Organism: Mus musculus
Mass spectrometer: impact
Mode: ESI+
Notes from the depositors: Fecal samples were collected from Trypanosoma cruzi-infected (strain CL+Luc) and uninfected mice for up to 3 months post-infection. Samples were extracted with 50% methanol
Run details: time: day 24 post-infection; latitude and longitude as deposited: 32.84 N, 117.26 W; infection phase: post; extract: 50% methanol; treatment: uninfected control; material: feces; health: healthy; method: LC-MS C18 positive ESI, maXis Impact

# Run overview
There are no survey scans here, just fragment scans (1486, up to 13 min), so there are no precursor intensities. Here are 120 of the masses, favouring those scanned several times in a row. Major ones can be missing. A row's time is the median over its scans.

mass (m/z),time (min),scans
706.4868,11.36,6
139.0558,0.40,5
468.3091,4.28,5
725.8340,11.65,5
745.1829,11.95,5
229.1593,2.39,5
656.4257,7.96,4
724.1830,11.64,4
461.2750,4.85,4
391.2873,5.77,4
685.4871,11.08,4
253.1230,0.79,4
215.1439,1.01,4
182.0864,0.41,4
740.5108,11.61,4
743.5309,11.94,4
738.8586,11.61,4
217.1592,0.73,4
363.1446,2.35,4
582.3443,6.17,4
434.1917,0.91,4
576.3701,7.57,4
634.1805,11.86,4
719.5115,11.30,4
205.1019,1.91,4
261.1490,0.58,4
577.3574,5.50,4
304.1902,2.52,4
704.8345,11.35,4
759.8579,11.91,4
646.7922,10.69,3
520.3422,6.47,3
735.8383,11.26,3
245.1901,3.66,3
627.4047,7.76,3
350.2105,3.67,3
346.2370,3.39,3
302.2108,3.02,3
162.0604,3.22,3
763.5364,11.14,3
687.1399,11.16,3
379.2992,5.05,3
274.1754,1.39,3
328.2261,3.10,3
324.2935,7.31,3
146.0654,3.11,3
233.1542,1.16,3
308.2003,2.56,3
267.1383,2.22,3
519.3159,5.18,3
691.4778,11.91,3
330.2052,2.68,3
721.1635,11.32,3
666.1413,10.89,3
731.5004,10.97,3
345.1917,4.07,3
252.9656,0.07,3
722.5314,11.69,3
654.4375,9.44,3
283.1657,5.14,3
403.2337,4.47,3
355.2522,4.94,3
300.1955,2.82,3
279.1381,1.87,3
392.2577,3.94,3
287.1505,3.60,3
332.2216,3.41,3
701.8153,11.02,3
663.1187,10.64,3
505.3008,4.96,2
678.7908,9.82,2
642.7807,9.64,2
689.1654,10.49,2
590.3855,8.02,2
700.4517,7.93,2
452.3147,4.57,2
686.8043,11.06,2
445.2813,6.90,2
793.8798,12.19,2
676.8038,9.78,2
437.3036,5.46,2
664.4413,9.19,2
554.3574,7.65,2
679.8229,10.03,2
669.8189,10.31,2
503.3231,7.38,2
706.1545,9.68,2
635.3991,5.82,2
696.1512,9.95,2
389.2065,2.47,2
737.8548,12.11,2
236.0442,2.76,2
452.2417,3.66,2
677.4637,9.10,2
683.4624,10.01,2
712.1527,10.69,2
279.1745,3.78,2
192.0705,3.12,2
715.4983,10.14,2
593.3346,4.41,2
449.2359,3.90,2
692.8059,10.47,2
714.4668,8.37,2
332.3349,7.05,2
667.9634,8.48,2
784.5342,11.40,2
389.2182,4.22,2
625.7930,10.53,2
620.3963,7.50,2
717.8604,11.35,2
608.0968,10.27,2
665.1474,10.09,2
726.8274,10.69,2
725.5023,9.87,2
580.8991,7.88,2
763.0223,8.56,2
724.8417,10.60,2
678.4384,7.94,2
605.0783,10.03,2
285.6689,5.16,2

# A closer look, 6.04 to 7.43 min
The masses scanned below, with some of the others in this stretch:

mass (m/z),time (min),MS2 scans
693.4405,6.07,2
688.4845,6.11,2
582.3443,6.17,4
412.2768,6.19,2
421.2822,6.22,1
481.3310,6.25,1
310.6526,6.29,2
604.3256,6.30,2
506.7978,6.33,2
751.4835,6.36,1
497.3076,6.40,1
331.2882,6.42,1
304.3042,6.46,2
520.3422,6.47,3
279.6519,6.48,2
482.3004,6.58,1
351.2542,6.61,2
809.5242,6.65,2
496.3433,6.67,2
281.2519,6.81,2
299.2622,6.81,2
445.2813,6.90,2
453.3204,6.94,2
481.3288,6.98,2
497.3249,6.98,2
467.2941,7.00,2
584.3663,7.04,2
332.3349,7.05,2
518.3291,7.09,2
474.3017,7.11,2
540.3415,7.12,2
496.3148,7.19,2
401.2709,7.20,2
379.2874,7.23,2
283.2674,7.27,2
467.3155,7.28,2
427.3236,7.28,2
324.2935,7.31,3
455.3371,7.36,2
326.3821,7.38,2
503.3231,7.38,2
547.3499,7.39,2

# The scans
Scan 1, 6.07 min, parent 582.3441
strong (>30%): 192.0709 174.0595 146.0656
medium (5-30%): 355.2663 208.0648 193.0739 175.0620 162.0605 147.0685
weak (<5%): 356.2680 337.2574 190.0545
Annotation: Tentative composition C34H48NO7+. A better scan would help confirm this.

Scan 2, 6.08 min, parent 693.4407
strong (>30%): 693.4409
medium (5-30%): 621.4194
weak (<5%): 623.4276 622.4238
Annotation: Ion C33H66NaO13+, likely [M+Na]+ of C33H66O13; structure open. This ion alone may not settle the call. (p = 0.86)

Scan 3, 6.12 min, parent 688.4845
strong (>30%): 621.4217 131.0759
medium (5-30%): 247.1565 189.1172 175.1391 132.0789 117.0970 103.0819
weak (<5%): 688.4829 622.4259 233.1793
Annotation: Comes out with scan 2, and together they fit one molecule, C33H66O13, as [M+Na]+ there and [M+NH4]+ here. The ion is then C33H70NO13+.

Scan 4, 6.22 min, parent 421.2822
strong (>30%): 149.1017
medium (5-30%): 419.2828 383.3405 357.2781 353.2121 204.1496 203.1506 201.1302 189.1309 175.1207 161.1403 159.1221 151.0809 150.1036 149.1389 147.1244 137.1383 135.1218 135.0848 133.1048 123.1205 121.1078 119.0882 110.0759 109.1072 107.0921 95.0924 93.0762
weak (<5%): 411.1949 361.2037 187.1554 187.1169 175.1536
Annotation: Low-mass fragments fit 161.1403 C6H17N4O+, 147.1244 C5H15N4O+.

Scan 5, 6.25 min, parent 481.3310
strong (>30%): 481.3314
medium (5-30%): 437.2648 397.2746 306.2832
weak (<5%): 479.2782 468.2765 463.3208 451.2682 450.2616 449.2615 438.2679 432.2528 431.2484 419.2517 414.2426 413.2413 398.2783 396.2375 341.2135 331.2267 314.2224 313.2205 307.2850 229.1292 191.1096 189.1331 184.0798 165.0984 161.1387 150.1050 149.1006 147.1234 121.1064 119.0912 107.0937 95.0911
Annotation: Ranked ion formulas (unconfirmed): C27H41N6O2+ 0.10. Losses from the precursor: H2O to 463.3208. Low-mass fragments fit 147.1234 C5H15N4O+.

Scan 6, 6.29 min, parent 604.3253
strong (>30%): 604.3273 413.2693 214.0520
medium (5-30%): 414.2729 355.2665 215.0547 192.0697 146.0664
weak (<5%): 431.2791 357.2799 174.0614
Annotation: Tentative composition C34H47NNaO7+. (p = 0.64).
Peak formulas, by exact mass:
- 214.0520 = C12H8NO3+
- 355.2665 = C24H35O2+
- 604.3273 = C34H47NNaO7+ precursor
Possible structures for C34H47NO7 [M+Na]+ (probability):
- 0.23 CC(CCC(=O)O)C1CCC2C3C(O)CC4CC(OC(=O)CC5C(=O)Nc6ccccc65)CCC4(C)C3CC(O)C12C (in silico)
- 0.77 not listed

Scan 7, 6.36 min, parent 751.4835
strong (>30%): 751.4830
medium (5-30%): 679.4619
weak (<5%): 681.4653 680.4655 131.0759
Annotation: Tentative composition C36H72NaO14+. This ion alone may not settle the call. (p = 0.80)

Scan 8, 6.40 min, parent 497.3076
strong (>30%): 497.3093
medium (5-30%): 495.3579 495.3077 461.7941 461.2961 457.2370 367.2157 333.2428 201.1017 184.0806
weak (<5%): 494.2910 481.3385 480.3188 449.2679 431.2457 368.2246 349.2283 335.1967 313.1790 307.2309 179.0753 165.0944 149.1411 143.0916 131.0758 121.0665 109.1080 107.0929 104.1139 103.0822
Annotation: Low-mass fragments fit 149.1411 C5H17N4O+, 121.0665 C8H9O+.

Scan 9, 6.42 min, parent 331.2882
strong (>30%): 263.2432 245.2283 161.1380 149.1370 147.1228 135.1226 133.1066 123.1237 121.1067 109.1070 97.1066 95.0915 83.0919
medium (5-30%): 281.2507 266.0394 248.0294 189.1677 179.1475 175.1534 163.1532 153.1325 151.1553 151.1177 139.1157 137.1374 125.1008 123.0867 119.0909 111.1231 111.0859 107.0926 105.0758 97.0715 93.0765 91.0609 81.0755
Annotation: Tentative composition C19H39O4+. A better scan would help confirm this. Much of the strong signal is not assigned to this ion.

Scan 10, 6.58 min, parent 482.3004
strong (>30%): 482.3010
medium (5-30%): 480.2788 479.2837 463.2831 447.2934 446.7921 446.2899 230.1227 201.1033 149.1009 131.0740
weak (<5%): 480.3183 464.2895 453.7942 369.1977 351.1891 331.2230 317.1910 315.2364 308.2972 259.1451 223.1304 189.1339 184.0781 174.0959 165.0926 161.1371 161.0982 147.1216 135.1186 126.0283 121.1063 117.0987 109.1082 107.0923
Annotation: Losses from the precursor: H2O to 464.2895. Low-mass fragments fit 135.1186 C10H15+.

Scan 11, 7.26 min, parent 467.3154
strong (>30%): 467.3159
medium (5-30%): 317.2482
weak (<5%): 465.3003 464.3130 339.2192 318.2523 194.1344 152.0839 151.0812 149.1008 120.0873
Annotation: Tentative composition C28H44NaO4+. A better scan would help confirm this. (p = 0.81)

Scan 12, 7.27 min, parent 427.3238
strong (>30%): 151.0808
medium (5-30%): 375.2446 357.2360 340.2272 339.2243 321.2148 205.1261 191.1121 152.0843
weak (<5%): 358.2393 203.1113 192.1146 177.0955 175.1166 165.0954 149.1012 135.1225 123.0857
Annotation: Ion C28H43O3+, likely [M+H]+ of C28H42O3; structure open. Much of the strong signal is not assigned to this ion.

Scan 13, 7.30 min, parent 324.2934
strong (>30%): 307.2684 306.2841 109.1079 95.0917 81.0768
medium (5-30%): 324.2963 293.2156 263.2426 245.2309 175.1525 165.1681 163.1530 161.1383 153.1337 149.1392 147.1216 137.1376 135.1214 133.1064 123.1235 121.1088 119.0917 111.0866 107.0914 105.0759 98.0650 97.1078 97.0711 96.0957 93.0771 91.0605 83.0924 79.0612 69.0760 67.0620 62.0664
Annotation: The ion is C20H38NO2+. A better scan would help confirm this. Much of the strong signal is not assigned to this ion.

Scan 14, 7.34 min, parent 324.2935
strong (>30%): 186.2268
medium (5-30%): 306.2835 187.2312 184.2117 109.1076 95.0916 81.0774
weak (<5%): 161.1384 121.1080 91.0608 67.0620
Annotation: The ion is C20H38NO2+. Much of the strong signal is not assigned to this ion.

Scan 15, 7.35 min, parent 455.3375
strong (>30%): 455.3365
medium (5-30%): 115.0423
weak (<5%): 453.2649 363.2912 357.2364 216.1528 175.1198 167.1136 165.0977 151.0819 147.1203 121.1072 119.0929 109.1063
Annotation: Tentative composition C24H48NaO6+. A better scan would help confirm this.

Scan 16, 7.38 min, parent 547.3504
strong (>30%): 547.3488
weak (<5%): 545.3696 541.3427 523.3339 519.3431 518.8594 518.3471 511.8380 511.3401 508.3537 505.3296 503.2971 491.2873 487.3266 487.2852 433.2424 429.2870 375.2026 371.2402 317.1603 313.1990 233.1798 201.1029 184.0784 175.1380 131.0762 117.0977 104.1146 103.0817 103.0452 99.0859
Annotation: Losses from the precursor: C4H8 to 491.2873, C2H4O2 to 487.3266.

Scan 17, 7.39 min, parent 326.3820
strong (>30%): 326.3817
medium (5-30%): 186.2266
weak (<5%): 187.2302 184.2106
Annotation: Tentative composition C22H48N+. A better scan would help confirm this.

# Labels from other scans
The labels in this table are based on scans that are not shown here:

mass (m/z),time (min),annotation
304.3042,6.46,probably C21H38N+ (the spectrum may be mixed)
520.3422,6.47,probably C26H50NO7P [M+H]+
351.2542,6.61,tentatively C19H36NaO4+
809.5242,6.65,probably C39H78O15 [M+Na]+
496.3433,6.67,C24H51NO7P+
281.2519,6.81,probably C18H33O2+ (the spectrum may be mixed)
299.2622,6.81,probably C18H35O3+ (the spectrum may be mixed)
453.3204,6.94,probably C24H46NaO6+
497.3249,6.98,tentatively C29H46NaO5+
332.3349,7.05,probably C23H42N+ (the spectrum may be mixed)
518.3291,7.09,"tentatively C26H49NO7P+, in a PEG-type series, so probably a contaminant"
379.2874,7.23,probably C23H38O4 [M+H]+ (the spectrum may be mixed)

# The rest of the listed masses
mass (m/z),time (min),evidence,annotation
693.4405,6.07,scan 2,probably C33H66O13 [M+Na]+
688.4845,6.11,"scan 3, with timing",probably [M+NH4]+ of the molecule that gives 693.4405 (C33H66O13)
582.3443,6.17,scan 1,tentatively C34H48NO7+
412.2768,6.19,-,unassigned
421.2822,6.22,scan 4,unassigned
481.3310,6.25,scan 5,unassigned
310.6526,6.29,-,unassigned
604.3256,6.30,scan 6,tentatively C34H47NNaO7+
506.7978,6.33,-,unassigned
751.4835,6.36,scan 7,tentatively C36H72NaO14+
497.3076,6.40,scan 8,unassigned
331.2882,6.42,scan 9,tentatively C19H39O4+ (the spectrum may be mixed)
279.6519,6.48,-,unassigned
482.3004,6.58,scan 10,unassigned
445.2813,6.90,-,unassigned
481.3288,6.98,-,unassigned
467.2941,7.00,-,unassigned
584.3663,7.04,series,"probably a PEG-type polymer or detergent, one of a series with steps of C2H4O"
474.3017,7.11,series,"probably a PEG-type polymer or detergent, one of a series with steps of C2H4O"
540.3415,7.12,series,"probably a PEG-type polymer or detergent, one of a series with steps of C2H4O"
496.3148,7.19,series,"probably a PEG-type polymer or detergent, one of a series with steps of C2H4O"
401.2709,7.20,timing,probably [M+Na]+ of the molecule that gives 379.2874 (C23H38O4)
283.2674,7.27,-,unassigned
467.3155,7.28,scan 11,tentatively C28H44NaO4+
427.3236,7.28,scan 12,probably C28H42O3 [M+H]+ (the spectrum may be mixed)
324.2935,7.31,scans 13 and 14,probably C20H38NO2+ (the spectrum may be mixed)
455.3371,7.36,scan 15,tentatively C24H48NaO6+
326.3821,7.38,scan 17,tentatively C22H48N+
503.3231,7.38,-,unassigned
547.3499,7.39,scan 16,unassigned

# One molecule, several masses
- At 6.07 min, 2 masses probably come from one molecule, C33H66O13: 693.4405 [M+Na]+ and 688.4845 [M+NH4]+.
- At 7.23 min, 2 masses probably come from one molecule, C23H38O4: 379.2874 [M+H]+ and 401.2709 [M+Na]+.